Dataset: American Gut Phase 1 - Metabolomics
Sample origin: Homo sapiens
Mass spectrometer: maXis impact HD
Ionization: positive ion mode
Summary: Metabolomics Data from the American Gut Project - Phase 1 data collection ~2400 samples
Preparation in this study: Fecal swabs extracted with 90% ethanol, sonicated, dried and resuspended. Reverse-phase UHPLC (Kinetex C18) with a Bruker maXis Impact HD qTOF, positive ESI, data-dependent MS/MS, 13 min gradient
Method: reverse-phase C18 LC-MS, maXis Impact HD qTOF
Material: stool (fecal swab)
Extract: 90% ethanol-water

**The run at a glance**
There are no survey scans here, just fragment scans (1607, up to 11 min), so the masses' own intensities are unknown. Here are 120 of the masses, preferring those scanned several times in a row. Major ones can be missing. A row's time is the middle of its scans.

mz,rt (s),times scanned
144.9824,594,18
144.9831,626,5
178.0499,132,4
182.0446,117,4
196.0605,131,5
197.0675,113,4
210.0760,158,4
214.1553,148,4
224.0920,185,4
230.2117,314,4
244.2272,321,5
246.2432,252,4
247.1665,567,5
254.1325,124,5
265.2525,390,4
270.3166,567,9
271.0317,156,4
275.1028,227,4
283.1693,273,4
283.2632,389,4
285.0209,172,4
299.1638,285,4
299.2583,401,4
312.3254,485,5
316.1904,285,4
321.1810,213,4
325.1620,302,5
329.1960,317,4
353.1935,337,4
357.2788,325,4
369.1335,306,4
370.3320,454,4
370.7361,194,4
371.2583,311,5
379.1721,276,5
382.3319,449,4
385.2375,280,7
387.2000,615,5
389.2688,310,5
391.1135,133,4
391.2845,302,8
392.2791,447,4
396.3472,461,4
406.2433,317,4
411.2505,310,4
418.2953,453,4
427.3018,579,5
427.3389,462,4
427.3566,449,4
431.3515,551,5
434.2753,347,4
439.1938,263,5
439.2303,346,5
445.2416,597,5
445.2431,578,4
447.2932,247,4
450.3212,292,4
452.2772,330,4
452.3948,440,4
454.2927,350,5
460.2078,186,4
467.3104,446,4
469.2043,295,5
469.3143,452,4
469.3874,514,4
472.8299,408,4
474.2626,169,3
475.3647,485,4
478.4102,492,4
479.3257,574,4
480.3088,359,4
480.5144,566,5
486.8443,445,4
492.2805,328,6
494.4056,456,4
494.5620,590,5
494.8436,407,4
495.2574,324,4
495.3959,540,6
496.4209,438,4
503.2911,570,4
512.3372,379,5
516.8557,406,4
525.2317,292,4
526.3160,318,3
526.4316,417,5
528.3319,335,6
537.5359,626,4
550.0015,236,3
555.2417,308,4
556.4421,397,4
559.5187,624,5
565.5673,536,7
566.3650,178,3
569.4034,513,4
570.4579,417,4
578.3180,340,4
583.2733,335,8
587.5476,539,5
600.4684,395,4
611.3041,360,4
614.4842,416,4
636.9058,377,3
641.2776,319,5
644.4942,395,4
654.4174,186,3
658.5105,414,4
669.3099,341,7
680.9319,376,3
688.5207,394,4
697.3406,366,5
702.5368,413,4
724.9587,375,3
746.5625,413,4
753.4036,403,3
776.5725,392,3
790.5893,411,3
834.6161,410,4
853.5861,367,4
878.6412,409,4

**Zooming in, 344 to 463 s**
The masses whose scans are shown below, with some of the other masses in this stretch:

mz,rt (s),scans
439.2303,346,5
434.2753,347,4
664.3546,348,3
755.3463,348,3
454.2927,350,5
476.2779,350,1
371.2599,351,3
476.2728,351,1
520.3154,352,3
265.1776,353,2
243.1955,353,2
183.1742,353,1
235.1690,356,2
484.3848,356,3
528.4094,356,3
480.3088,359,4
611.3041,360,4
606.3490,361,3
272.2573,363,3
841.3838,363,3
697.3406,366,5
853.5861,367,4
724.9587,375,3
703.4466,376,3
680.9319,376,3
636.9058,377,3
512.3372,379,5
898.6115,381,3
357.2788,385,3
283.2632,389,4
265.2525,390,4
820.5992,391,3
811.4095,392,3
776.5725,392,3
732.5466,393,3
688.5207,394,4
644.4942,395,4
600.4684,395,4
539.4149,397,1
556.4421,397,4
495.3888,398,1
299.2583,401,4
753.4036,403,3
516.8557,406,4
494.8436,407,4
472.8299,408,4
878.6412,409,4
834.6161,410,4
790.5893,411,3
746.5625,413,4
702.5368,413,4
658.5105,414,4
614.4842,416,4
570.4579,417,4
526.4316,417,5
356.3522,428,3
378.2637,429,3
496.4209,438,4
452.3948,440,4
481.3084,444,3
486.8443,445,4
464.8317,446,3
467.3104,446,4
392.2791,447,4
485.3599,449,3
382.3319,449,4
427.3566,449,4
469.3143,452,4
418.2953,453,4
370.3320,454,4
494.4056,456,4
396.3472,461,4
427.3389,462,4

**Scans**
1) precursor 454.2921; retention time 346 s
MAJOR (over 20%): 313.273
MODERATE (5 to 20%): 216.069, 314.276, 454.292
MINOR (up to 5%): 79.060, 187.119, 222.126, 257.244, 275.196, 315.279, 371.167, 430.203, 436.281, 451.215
Fragments: 436.281 C21H43NO6P+, 313.273 C19H37O3+. Level 3: LPE 16:0 | C21H44NO7P | [M+H]+.

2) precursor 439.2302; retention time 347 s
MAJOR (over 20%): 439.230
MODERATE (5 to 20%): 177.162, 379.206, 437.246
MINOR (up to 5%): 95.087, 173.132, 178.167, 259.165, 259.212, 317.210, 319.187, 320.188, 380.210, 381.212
Mass differences fit C6H12O6 to 259.165. Ion formula probably C21H36NaO8+. A better scan would help confirm this.

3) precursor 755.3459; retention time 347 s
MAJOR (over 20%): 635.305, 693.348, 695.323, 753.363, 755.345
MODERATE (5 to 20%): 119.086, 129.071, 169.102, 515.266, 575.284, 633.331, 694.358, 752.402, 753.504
Mass differences fit C2H4O2 to 695.323, C6H12O6 to 575.284. Small ions: 169.102 C13H13+, 119.086 C9H11+.

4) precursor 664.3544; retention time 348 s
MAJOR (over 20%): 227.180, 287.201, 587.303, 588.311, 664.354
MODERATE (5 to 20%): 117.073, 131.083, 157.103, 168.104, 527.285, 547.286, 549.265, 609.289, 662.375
Ion formula probably C31H54NO14+. Another ion of the same compound would help confirm this.

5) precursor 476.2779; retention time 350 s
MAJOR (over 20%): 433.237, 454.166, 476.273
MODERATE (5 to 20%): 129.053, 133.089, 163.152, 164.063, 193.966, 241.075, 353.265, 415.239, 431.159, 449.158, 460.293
Elutes with scan 1, and the two masses fit one molecule, C21H44NO7P, as [M+H]+ there and [M+Na]+ here. That would make the ion C21H44NNaO7P+.

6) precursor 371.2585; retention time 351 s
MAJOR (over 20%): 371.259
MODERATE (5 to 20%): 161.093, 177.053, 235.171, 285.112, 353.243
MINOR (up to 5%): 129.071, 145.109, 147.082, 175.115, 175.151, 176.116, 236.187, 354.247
Ion formula probably C24H35O3+.

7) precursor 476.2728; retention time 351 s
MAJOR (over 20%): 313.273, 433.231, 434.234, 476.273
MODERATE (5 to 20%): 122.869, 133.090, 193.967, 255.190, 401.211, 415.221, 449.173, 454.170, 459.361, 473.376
Comes out with scan 1, and the two masses fit one molecule, C21H44NO7P, as [M+H]+ there and [M+Na]+ here. The ion is then C21H44NNaO7P+.

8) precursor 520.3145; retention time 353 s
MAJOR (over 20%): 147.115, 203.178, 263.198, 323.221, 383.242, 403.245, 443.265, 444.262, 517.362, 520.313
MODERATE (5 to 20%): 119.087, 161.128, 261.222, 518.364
Ion formula probably C25H46NO10+. A better scan would help confirm this.

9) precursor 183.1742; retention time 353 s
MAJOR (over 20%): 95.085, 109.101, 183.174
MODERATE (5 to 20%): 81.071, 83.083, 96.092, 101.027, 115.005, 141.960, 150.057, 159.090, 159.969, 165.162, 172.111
[M+H-H2O]+ of C12H24O2; a weak lead is Dodecanoic acid, CCCCCCCCCCCC(=O)O or something close to it. A better scan would help confirm this.

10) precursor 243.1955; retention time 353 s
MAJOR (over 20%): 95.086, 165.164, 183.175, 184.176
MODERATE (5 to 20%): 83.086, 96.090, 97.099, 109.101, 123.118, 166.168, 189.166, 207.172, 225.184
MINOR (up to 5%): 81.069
Fragments: 183.175 C12H23O+, 165.164 C12H21+. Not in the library, but it fragments like FA 12:1;O offset by +28.0313 = +C2H4. So [M+H]+ of C14H26O3. The link is tentative.

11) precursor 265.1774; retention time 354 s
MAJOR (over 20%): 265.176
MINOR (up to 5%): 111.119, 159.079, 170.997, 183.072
Elutes with scan 10, and the two masses fit one molecule, C14H26O3, as [M+H]+ there and [M+Na]+ here. So this ion is probably C14H26NaO3+.

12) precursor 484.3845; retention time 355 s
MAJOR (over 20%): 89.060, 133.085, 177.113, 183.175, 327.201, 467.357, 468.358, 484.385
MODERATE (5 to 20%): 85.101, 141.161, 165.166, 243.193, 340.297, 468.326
Mass differences fit NH3 to 467.357. Peaks explained: 467.357 C24H51O8+, 327.201 C14H31O8+, 183.175 C12H23O+, 177.113 C8H17O4+, 133.085 C6H13O3+, 89.060 C4H9O2+. [M+NH4]+ of C24H50O8; a weak lead is CCCCCCCCCCOCCOCCOCCOCCOCCOCCOCCO or something close to it. Likely class: Organooxygen compounds.

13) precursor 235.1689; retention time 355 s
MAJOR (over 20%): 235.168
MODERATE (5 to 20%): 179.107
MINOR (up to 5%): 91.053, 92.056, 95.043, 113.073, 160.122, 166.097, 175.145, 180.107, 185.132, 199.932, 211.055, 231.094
Mass differences fit C4H8 to 179.107. Likely formula C15H22O2 ([M+H]+, ion C15H23O2+).

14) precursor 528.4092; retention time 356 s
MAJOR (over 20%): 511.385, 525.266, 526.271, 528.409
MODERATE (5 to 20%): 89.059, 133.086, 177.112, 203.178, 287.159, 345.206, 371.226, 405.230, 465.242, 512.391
Peaks explained: 511.385 C26H55O9+, 133.086 C6H13O3+. Likely formula C26H54O9 ([M+NH4]+, ion C26H58NO9+). Much of the strong signal is not assigned to this ion.

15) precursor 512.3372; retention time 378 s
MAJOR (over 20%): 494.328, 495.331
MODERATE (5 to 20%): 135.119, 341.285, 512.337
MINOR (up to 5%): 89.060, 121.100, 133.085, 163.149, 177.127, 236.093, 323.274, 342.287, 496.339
Fragment formulas: 494.328 C31H44NO4+, 341.285 C24H37O+, 323.274 C24H35+. Likely formula C31H45NO5 ([M+H]+, ion C31H46NO5+). Likely class: Steroids and steroid derivatives.
Chance of each structure for C31H45NO5 [M+H]+: CC(CCC(=O)Nc1ccc(O)c(C(=O)O)c1)C1CCC2C3CCC4CC(O)CCC4(C)C3CCC12C (in silico), p=15%; CC(CCC(=O)Nc1ccc(O)c(C(=O)O)c1)C1CCC2C3C(O)CC4CCCCC4(C)C3CCC12C, p=3%; none of these, p=82%

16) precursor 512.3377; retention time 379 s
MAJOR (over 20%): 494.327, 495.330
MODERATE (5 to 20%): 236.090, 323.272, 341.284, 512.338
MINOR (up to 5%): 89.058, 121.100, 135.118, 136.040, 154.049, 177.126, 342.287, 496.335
Fragments: 494.327 C31H44NO4+, 341.284 C24H37O+, 323.272 C24H35+. Likely formula C31H45NO5 ([M+H]+, ion C31H46NO5+). Likely class: Steroids and steroid derivatives.
Chance of each structure for C31H45NO5 [M+H]+: CC(CCC(=O)Nc1ccc(O)c(C(=O)O)c1)C1CCC2C3CCC4CC(O)CCC4(C)C3CCC12C (in silico), p=15%; CC(CCC(=O)Nc1ccc(O)c(C(=O)O)c1)C1CCC2C3C(O)CC4CCCCC4(C)C3CCC12C, p=3%; none of these, p=82%

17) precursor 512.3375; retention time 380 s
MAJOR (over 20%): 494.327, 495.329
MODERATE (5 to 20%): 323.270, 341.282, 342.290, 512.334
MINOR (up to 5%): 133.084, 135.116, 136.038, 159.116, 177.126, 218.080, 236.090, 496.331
Peaks explained: 494.327 C31H44NO4+, 341.282 C24H37O+, 236.090 C12H14NO4+, 177.126 C12H17O+. Likely formula C31H45NO5 ([M+H]+, ion C31H46NO5+). Likely class: Steroids and steroid derivatives.
Chance of each structure for C31H45NO5 [M+H]+: CC(CCC(=O)Nc1ccc(O)c(C(=O)O)c1)C1CCC2C3CCC4CC(O)CCC4(C)C3CCC12C (in silico), p=15%; CC(CCC(=O)Nc1ccc(O)c(C(=O)O)c1)C1CCC2C3C(O)CC4CCCCC4(C)C3CCC12C, p=3%; none of these, p=82%

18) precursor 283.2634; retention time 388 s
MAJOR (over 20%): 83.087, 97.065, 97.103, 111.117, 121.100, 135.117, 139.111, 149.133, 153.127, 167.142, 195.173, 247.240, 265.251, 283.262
Assigned ions: 265.251 C18H33O+, 247.240 C18H31+, 195.173 C13H23O+, 149.133 C11H17+, 135.117 C10H15+, 121.100 C9H13+. Ion formula C18H35O2+; adduct and structure open.

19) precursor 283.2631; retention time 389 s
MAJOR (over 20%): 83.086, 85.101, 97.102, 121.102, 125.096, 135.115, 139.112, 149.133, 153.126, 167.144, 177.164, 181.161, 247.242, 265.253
Fragment formulas: 265.253 C18H33O+, 247.242 C18H31+. Ion formula C18H35O2+; adduct and structure open.

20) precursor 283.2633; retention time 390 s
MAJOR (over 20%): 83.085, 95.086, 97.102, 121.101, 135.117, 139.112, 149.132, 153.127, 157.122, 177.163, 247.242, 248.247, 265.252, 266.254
Assigned product ions: 265.252 C18H33O+, 247.242 C18H31+, 153.127 C10H17O+, 83.085 C6H11+. Ion formula C18H35O2+; adduct and structure open.

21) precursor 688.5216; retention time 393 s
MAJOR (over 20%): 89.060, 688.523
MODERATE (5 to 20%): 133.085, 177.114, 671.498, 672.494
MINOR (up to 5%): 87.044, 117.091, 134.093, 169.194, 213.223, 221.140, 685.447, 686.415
Ion formula C34H74NO12+; adduct and structure open. Likely class: Organooxygen compounds.

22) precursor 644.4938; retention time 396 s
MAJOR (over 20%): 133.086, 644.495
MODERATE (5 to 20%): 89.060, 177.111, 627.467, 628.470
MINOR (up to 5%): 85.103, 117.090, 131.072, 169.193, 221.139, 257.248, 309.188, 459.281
Assigned product ions: 627.467 C32H67O11+, 177.111 C8H17O4+, 133.086 C6H13O3+, 89.060 C4H9O2+. Likely formula C32H66O11 ([M+NH4]+, ion C32H70NO11+). Likely class: Organooxygen compounds.
Chance of each structure for C32H66O11 [M+NH4]+: CCCCCCCCCCCCOCCOCCOCCOCCOCCOCCOCCOCCOCCOCCO, p=51%; none of these, p=49%

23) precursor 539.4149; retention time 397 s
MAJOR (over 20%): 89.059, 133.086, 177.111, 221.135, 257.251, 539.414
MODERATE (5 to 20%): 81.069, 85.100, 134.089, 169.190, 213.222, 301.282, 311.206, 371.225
Likely formula C28H58O9 ([M+H]+, ion C28H59O9+). Likely class: Organooxygen compounds.
Chance of each structure for C28H58O9 [M+H]+: Octaethylene glycol monododecyl ether, CCCCCCCCCCCCOCCOCCOCCOCCOCCOCCOCCOCCO, p=50%; none of these, p=50%

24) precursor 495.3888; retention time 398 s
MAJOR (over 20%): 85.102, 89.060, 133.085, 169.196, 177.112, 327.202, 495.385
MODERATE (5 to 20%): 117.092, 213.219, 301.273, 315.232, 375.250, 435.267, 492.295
Fragments: 327.202 C14H31O8+, 177.112 C8H17O4+, 169.196 C12H25+, 133.085 C6H13O3+, 89.060 C4H9O2+, 85.102 C6H13+. Likely formula C26H54O8 ([M+H]+, ion C26H55O8+). Likely class: Organooxygen compounds.
Chance of each structure for C26H54O8 [M+H]+: Dodecylheptaglycol, CCCCCCCCCCCCOCCOCCOCCOCCOCCOCCOCCO, p=48%; none of these, p=52%

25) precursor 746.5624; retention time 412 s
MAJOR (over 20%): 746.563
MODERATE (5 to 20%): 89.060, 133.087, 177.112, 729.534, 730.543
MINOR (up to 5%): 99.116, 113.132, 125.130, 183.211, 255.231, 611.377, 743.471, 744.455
Fragments: 729.534 C37H77O13+, 177.112 C8H17O4+, 133.087 C6H13O3+, 89.060 C4H9O2+. Likely formula C37H76O13 ([M+NH4]+, ion C37H80NO13+). Likely class: Organooxygen compounds.
Chance of each structure for C37H76O13 [M+NH4]+: CCCCCCCCCCCCCOCCOCCOCCOCCOCCOCCOCCOCCOCCOCCOCCOCCO, p=34%; CC(C)CCCCCCCCCCOCCOCCOCCOCCOCCOCCOCCOCCOCCOCCOCCOCCO, p=6%; none of these, p=60%

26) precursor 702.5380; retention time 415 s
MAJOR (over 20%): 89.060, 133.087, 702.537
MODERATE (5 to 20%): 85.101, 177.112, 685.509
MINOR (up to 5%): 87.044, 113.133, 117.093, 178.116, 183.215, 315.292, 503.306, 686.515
Peaks explained: 685.509 C35H73O12+, 177.112 C8H17O4+, 89.060 C4H9O2+. Ion formula C35H76NO12+; adduct and structure open. Likely class: Organooxygen compounds.

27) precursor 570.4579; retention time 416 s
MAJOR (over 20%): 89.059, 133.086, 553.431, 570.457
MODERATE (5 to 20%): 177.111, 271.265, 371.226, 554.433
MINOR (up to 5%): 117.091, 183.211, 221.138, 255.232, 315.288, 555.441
Fragment formulas: 553.431 C29H61O9+, 133.086 C6H13O3+. Likely formula C29H60O9 ([M+NH4]+, ion C29H64NO9+). Likely class: Organooxygen compounds.
Chance of each structure for C29H60O9 [M+NH4]+: CCCCCCCCCCCCCOCCOCCOCCOCCOCCOCCOCCOCCO, p=33%; CC(C)CCCCCCCCCCOCCOCCOCCOCCOCCOCCOCCOCCO, p=7%; none of these, p=60%

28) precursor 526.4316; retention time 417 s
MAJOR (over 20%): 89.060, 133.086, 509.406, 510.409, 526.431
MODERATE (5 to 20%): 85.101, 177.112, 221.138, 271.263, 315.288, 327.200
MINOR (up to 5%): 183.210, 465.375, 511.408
Fragments: 509.406 C27H57O8+, 465.375 C25H53O7+, 327.200 C14H31O8+, 271.263 C17H35O2+, 183.210 C13H27+, 85.101 C6H13+. Likely formula C27H56O8 ([M+NH4]+, ion C27H60NO8+). Likely class: Organooxygen compounds.
Chance of each structure for C27H56O8 [M+NH4]+: CCCCCCCCCCCCCOCCOCCOCCOCCOCCOCCOCCO, p=23%; CC(C)CCCCCCCCCCOCCOCCOCCOCCOCCOCCOCCO, p=16%; none of these, p=61%

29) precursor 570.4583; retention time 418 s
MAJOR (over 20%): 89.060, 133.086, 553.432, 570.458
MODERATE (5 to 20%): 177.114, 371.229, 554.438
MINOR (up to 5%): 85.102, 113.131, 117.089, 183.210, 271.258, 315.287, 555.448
Ion formula C29H64NO9+; adduct and structure open. Likely class: Organooxygen compounds.

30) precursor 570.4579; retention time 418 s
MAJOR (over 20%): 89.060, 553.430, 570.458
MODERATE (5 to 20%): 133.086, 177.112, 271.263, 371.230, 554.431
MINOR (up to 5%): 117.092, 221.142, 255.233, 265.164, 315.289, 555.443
Peaks explained: 553.430 C29H61O9+, 271.263 C17H35O2+, 265.164 C12H25O6+, 177.112 C8H17O4+, 133.086 C6H13O3+, 89.060 C4H9O2+. Likely formula C29H60O9 ([M+NH4]+, ion C29H64NO9+). Likely class: Organooxygen compounds.
Chance of each structure for C29H60O9 [M+NH4]+: CCCCCCCCCCCCCOCCOCCOCCOCCOCCOCCOCCOCCO, p=33%; CC(C)CCCCCCCCCCOCCOCCOCCOCCOCCOCCOCCOCCO, p=7%; none of these, p=60%

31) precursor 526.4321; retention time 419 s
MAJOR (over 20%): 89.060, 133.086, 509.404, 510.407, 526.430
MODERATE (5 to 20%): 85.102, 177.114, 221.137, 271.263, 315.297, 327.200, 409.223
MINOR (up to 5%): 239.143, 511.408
Peaks explained: 509.404 C27H57O8+, 327.200 C14H31O8+, 271.263 C17H35O2+. Likely formula C27H56O8 ([M+NH4]+, ion C27H60NO8+). Likely class: Organooxygen compounds.
Chance of each structure for C27H56O8 [M+NH4]+: CCCCCCCCCCCCCOCCOCCOCCOCCOCCOCCOCCO, p=23%; CC(C)CCCCCCCCCCOCCOCCOCCOCCOCCOCCOCCO, p=16%; none of these, p=61%

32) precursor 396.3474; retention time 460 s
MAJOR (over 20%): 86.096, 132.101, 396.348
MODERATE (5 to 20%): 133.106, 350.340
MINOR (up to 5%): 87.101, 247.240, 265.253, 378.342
Fragment formulas: 132.101 C6H14NO2+, 86.096 C5H12N+. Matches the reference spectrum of FA 18:1 amide of leucine: C24H45NO3, ion [M+H]+. The chain is known only by its carbons and double bonds. Class: N-acyl amide.

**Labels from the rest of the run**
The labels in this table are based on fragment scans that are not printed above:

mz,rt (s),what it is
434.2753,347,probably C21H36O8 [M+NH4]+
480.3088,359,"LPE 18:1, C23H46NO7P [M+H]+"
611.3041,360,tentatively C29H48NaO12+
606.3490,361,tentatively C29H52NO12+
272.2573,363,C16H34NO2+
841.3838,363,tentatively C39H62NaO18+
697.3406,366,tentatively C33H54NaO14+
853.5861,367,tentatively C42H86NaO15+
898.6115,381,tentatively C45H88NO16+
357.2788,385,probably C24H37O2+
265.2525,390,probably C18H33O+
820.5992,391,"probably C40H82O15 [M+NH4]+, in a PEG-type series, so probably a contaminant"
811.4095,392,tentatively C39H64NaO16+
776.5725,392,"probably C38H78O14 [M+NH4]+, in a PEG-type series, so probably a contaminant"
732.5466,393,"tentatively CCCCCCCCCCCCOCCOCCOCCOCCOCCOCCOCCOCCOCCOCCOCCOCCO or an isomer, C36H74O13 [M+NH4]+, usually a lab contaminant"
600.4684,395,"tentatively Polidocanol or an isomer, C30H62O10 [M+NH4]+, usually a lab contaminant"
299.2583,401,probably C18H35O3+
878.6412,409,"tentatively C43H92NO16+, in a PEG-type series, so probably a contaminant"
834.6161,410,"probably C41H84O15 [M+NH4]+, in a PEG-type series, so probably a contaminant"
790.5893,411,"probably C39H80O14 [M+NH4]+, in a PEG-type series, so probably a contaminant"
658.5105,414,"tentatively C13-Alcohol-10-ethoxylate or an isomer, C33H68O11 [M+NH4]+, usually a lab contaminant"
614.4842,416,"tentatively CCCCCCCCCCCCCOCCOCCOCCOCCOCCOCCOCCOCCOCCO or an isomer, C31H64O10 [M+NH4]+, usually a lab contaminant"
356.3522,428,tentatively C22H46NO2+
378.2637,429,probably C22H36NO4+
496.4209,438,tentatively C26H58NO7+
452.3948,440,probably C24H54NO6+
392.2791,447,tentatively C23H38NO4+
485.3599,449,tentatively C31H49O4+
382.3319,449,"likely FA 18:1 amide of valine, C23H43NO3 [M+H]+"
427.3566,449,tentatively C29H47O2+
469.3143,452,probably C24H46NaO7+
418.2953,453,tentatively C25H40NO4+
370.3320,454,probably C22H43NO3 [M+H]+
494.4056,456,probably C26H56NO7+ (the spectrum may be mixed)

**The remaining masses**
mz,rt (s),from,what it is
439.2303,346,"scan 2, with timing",probably [M+Na]+ of the molecule that gives 434.2753 (C21H36O8)
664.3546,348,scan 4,tentatively C31H54NO14+
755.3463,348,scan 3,unassigned
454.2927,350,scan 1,"LPE 16:0, C21H44NO7P [M+H]+"
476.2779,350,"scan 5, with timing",probably [M+Na]+ of the molecule that gives 454.2927 (LPE 16:0)
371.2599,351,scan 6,tentatively C24H35O3+
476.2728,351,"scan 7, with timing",probably [M+Na]+ of the molecule that gives 454.2927 (LPE 16:0)
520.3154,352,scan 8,tentatively C25H46NO10+
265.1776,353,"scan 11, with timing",probably [M+Na]+ of the molecule that gives 243.1955 (C14H26O3)
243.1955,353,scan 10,probably C14H26O3 [M+H]+
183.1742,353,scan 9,"tentatively Dodecanoic acid or an isomer, C12H24O2 [M+H-H2O]+"
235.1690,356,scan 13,probably C15H22O2 [M+H]+
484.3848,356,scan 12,"tentatively CCCCCCCCCCOCCOCCOCCOCCOCCOCCOCCO or an isomer, C24H50O8 [M+NH4]+, usually a lab contaminant"
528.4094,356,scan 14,probably C26H54O9 [M+NH4]+ (the spectrum may be mixed)
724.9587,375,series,"likely a PEG-type polymer or detergent, in a series 44.026 Da apart in neutral mass"
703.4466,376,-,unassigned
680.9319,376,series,"likely a PEG-type polymer or detergent, in a series 44.026 Da apart in neutral mass"
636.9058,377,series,"likely a PEG-type polymer or detergent, in a series 44.026 Da apart in neutral mass"
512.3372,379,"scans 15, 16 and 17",probably C31H45NO5 [M+H]+
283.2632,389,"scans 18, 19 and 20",C18H35O2+
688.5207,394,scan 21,"C34H74NO12+, in a PEG-type series, so probably a contaminant"
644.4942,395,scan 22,"probably C32H66O11 [M+NH4]+, in a PEG-type series, so probably a contaminant"
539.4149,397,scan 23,probably C28H58O9 [M+H]+
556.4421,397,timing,probably [M+NH4]+ of the molecule that gives 539.4149 (C28H58O9)
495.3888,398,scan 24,probably C26H54O8 [M+H]+
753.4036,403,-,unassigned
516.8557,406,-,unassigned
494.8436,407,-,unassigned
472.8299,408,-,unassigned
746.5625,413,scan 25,"probably C37H76O13 [M+NH4]+, in a PEG-type series, so probably a contaminant"
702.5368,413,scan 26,"C35H76NO12+, in a PEG-type series, so probably a contaminant"
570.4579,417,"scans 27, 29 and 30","probably C29H60O9 [M+NH4]+, in a PEG-type series, so probably a contaminant"
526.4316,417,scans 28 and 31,"probably C27H56O8 [M+NH4]+, in a PEG-type series, so probably a contaminant"
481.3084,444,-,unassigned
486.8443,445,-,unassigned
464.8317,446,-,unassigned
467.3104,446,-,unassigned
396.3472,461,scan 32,"putatively FA 18:1 amide of leucine, C24H45NO3 [M+H]+"
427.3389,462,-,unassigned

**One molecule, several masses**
- At 347 s, 2 masses probably come from one molecule, C21H36O8: 434.2753 [M+NH4]+ and 439.2303 [M+Na]+.
- At 350 s, 3 masses probably come from one molecule, LPE 16:0 (C21H44NO7P): 454.2927 [M+H]+, 476.2728 [M+Na]+ and 476.2779 [M+Na]+.
- At 353 s, 2 masses probably come from one molecule, C14H26O3: 243.1955 [M+H]+ and 265.1776 [M+Na]+.
- At 397 s, 2 masses probably come from one molecule, C28H58O9: 539.4149 [M+H]+ and 556.4421 [M+NH4]+.